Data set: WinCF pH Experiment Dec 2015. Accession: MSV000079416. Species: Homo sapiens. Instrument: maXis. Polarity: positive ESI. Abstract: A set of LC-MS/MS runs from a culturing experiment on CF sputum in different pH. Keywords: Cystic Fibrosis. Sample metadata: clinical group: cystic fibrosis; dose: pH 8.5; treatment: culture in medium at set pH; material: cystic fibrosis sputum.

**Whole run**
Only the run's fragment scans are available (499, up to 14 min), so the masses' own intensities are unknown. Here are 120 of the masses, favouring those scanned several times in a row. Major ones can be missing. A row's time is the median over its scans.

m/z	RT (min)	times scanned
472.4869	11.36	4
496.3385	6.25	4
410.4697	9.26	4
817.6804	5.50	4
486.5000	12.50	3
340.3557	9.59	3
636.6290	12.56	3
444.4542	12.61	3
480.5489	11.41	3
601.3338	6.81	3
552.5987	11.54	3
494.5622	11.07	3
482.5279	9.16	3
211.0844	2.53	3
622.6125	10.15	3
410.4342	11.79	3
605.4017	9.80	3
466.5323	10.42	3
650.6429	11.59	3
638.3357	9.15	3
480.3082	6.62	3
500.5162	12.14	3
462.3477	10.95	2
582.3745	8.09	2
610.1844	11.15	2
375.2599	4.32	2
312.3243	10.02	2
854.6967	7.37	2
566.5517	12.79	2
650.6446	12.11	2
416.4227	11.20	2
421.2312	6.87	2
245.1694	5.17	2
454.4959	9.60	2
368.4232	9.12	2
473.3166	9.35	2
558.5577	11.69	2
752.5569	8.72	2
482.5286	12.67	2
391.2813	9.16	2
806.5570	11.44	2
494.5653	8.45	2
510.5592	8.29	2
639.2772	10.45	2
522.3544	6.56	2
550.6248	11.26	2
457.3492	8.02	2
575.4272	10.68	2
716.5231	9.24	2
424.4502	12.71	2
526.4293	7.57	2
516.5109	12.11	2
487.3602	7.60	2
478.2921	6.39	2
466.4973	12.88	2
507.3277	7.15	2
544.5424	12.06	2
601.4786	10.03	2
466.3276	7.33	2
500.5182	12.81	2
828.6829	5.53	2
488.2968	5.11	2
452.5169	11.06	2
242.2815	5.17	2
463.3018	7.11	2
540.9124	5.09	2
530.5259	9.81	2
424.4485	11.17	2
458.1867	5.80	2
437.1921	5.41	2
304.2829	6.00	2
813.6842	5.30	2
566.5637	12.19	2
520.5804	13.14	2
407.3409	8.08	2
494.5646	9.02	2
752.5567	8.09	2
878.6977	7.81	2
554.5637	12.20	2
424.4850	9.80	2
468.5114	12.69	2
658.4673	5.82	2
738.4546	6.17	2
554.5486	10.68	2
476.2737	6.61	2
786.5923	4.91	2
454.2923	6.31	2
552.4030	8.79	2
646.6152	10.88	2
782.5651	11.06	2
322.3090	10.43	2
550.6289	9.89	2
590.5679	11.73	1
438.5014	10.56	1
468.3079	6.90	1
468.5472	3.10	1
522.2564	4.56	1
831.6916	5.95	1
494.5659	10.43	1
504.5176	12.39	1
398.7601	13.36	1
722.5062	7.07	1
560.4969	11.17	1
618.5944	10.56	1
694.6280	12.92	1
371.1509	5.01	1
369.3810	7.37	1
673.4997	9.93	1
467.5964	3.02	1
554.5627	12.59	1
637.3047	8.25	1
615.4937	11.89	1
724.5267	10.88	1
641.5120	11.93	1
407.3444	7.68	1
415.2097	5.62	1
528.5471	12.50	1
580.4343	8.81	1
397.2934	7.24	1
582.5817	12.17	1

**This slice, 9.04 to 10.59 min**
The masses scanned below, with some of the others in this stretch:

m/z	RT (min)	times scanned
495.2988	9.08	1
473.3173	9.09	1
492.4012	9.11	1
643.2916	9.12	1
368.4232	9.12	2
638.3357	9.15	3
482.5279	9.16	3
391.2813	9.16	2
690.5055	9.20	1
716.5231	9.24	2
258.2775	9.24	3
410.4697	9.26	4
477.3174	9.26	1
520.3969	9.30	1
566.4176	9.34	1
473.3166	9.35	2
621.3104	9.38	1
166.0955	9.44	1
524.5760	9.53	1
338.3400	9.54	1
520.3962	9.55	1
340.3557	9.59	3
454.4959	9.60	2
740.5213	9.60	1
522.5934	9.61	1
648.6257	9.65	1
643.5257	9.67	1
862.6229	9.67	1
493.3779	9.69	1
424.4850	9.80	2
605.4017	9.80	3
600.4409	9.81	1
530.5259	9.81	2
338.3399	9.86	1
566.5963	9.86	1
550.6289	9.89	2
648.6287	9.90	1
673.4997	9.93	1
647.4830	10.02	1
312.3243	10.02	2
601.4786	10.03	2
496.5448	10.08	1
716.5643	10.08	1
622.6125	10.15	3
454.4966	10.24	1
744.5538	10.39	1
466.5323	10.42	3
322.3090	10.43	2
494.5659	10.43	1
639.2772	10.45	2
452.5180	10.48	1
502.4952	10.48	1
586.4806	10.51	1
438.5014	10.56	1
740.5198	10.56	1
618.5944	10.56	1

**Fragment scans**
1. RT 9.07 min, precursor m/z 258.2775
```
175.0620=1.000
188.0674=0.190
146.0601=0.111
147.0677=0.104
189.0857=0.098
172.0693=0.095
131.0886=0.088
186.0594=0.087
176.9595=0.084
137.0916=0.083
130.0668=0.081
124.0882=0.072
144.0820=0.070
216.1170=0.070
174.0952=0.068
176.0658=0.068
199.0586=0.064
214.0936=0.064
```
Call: Tentative composition C16H36NO+. Some main peaks are unassigned, so the spectrum may be mixed.

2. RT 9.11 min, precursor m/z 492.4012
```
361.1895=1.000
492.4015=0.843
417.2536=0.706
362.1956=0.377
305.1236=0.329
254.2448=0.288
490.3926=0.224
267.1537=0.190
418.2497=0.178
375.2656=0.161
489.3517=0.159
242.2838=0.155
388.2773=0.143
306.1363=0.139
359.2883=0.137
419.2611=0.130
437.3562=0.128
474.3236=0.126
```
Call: Tentative composition C28H55NNaO4+. Another ion of the same compound would help confirm this. Some main peaks are unassigned, so the spectrum may be mixed.

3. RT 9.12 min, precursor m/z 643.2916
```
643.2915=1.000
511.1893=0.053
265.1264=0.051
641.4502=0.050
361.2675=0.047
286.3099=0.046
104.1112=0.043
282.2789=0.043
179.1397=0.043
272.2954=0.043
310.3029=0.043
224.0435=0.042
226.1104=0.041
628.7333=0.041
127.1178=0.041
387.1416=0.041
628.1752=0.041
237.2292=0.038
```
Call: Ion formula C33H50NaO7P2+; adduct and structure open. Another ion of the same compound would help confirm this.

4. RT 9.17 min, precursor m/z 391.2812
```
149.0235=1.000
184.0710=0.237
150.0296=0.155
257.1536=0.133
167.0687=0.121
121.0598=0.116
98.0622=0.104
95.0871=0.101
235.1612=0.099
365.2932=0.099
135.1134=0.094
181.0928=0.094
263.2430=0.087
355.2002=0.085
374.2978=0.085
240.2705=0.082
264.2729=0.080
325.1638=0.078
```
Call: Ion C24H39O4+, likely [M+H]+ of C24H38O4; structure open. Estimated probability 0.87.

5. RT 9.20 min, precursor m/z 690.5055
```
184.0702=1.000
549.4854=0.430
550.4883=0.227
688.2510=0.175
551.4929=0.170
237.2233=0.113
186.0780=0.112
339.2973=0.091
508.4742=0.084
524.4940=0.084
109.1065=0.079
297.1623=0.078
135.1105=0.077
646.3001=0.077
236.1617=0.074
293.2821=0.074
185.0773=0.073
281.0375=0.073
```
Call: Losses from the precursor: C2H8NO4P to 549.4854. Tentative composition C37H73NO8P+.

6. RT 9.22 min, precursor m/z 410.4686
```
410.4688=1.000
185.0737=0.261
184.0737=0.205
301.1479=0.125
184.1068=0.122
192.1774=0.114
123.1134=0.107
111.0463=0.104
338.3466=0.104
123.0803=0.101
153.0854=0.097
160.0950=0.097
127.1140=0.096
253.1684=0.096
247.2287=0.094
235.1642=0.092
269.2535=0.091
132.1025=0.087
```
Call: Small ions: 132.1025 C6H14NO2+. Formula: undetermined. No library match.

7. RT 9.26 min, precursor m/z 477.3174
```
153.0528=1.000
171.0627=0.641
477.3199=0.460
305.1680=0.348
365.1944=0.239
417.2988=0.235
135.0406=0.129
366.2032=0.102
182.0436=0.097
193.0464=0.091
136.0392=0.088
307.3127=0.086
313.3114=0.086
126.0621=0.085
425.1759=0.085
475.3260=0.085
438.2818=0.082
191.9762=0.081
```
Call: Losses from the precursor: C2H4O2 to 417.2988. Ion C26H46NaO6+, likely [M+Na]+ of C26H46O6; structure open. A better scan would help confirm this. Estimated probability 0.82.

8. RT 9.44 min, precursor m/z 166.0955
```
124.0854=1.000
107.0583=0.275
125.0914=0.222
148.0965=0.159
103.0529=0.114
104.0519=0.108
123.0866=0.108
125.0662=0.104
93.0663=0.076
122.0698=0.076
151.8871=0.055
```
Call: Losses from the precursor: C2H2O to 124.0854. Tentative composition C8H12N3O+. A better scan would help confirm this.

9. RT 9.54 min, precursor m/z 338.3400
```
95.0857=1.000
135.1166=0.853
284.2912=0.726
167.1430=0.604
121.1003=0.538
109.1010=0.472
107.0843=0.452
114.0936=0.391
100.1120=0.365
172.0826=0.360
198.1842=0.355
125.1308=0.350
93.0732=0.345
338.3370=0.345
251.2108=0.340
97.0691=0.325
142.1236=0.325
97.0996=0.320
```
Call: Tentative composition C22H44NO+. Some main peaks are unassigned, so the spectrum may be mixed.

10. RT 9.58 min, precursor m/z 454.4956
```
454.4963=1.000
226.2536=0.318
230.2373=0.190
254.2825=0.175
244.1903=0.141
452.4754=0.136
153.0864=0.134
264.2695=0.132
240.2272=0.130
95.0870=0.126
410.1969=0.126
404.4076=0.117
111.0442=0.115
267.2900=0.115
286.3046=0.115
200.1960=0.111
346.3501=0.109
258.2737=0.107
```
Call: Tentative composition C30H64NO+.

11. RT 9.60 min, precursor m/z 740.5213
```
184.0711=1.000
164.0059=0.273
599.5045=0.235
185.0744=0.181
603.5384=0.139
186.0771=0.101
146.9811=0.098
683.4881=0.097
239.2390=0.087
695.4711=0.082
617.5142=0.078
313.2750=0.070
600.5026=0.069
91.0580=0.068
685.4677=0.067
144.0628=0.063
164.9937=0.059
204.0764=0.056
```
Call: Losses from the precursor: C2H8NO4P to 599.5045. Tentative composition C41H75NO8P+. Estimated probability 0.76.

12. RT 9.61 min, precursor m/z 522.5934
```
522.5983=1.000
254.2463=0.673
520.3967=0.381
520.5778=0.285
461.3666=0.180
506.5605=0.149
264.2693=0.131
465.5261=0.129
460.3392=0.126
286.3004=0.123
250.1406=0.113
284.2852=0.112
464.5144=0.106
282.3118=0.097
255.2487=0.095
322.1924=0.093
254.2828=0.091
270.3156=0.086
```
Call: Tentative composition C36H76N+.

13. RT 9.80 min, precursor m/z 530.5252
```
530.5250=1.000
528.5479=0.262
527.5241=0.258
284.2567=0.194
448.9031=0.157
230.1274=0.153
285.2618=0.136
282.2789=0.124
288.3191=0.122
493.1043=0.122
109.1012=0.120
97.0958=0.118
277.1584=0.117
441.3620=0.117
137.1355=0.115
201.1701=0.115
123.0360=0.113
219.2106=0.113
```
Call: Tentative composition C36H68NO+. A better scan would help confirm this. Some main peaks are unassigned, so the spectrum may be mixed.

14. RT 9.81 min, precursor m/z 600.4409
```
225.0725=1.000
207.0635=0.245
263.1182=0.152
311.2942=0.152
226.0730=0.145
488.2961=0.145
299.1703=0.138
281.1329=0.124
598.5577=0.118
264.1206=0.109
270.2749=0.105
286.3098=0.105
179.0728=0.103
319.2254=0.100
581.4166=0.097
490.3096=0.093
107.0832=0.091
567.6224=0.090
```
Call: Tentative composition C33H62NO8+. A better scan would help confirm this.

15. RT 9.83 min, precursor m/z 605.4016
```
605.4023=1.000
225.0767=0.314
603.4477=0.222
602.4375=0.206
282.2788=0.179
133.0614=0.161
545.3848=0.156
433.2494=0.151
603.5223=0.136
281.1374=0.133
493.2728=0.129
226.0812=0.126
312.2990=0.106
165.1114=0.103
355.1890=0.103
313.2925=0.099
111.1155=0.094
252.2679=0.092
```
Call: Losses from the precursor: C2H4O2 to 545.3848. Tentative composition C33H58NaO8+. Another ion of the same compound would help confirm this.

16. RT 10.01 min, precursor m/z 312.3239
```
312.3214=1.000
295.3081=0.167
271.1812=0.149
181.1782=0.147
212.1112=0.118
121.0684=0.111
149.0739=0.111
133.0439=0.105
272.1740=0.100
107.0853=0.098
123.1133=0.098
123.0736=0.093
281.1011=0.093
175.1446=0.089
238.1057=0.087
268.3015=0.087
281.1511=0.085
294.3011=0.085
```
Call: Small ions: 107.0853 C8H11+. Formula: undetermined. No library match.

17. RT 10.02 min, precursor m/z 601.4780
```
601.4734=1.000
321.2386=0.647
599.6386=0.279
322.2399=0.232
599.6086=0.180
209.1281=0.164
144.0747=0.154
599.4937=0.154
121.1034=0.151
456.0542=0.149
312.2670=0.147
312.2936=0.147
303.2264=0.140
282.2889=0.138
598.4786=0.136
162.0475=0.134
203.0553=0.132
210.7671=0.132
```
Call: Formula: undetermined. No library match.

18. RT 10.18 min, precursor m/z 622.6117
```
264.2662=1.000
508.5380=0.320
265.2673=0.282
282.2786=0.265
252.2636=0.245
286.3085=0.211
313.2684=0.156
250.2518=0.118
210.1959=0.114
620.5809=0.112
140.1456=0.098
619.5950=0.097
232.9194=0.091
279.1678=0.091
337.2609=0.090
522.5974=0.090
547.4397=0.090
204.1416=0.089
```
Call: [M+H]+ of Cer 18:1;O2/22:0, C40H79NO3 (rule-based lipid annotation).

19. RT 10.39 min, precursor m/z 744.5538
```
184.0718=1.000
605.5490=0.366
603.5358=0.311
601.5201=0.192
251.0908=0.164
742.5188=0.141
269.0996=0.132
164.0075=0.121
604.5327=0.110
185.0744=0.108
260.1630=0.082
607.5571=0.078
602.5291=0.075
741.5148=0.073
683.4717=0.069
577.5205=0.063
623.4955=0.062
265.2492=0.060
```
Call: The ion is best explained as C41H79NO8P+.

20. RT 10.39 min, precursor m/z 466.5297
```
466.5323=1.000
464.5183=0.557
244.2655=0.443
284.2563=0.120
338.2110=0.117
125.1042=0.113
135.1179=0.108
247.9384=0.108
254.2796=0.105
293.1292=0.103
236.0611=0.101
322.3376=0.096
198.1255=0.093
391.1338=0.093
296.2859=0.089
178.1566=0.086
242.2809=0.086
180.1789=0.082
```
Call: Tentative composition C32H68N+. A better scan would help confirm this.

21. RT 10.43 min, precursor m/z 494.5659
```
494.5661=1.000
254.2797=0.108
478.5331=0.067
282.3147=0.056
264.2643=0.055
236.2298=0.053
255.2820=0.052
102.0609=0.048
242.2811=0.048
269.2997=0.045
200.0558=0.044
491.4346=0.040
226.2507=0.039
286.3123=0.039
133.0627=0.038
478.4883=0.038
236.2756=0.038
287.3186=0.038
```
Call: Tentative composition C34H72N+. A better scan would help confirm this.

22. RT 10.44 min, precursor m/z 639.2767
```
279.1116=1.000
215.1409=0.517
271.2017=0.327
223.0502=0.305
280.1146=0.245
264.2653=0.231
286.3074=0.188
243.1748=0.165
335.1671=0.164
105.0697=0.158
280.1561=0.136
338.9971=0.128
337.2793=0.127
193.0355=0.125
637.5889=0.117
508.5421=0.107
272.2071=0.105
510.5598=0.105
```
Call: Small ions: 105.0697 C8H9+. Formula: undetermined. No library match.

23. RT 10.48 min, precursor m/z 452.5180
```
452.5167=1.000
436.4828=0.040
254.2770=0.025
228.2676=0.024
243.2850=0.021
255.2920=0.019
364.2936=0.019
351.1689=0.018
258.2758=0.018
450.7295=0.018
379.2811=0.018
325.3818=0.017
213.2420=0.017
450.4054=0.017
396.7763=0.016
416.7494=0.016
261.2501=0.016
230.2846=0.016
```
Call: Tentative composition C31H66N+. A better scan would help confirm this.

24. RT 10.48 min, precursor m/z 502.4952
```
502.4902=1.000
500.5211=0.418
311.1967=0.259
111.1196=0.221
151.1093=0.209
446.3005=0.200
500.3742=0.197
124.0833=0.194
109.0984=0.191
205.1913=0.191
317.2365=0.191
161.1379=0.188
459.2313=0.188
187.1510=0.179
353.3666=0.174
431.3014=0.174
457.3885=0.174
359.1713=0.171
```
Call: Tentative composition C32H65NNaO+. Another ion of the same compound would help confirm this. Some main peaks are unassigned, so the spectrum may be mixed.

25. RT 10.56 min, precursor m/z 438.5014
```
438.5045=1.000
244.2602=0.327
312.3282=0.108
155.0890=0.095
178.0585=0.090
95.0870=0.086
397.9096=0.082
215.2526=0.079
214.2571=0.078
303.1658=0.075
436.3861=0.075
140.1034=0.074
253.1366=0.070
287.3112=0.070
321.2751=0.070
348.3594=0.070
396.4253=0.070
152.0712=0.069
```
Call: Small ions: 152.0712 C8H10NO2+. Formula: undetermined. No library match.

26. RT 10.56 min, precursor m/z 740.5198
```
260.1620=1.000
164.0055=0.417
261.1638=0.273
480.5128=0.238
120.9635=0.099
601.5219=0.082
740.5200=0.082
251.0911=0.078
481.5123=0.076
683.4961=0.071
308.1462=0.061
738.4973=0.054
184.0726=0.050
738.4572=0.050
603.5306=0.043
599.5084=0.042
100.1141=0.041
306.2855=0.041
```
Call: A weak lead: PE 34:1, C39H76NO8P, [M+Na]+. A better scan would help confirm this. Estimated probability 0.62.

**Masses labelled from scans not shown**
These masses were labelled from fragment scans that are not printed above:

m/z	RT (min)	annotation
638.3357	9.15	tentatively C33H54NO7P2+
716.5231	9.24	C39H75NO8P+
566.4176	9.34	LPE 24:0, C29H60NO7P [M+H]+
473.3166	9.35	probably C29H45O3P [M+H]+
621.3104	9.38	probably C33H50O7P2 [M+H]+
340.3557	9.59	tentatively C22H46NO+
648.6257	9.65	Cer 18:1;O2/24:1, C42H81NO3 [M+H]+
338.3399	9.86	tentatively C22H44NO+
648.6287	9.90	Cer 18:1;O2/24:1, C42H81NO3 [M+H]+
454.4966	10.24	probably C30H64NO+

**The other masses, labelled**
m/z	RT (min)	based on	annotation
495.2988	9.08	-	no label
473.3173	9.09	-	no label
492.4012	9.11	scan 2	tentatively C28H55NNaO4+ (the spectrum may be mixed)
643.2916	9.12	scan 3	probably C33H50NaO7P2+
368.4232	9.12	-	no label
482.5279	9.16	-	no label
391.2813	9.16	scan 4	probably C24H38O4 [M+H]+
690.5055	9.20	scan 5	tentatively C37H73NO8P+
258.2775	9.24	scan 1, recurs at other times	tentatively C16H36NO+ (the spectrum may be mixed) (perhaps background, or a peak's tail)
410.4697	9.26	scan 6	no label
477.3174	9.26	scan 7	probably C26H46O6 [M+Na]+
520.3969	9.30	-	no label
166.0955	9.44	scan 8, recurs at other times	tentatively C8H12N3O+ (perhaps background, or a peak's tail)
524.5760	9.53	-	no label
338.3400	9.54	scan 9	tentatively C22H44NO+ (the spectrum may be mixed)
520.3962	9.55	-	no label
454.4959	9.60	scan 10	tentatively C30H64NO+
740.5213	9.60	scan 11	tentatively C41H75NO8P+
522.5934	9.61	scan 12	tentatively C36H76N+
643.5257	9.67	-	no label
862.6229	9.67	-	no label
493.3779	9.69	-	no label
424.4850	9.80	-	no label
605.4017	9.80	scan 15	tentatively C33H58NaO8+
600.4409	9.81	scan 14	tentatively C33H62NO8+
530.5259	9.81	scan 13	tentatively C36H68NO+ (the spectrum may be mixed)
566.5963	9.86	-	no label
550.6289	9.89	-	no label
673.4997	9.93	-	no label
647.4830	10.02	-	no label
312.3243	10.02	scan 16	no label
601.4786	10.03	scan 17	no label
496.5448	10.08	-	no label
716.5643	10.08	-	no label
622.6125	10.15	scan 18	Cer 18:1;O2/22:0, C40H79NO3 [M+H]+
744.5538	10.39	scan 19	C41H79NO8P+
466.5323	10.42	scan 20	tentatively C32H68N+
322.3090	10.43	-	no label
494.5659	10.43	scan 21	tentatively C34H72N+
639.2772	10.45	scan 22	no label
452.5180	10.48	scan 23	tentatively C31H66N+
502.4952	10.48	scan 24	tentatively C32H65NNaO+ (the spectrum may be mixed)
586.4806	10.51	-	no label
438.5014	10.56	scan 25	no label
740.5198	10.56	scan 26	tentatively PE 34:1, C39H76NO8P [M+Na]+
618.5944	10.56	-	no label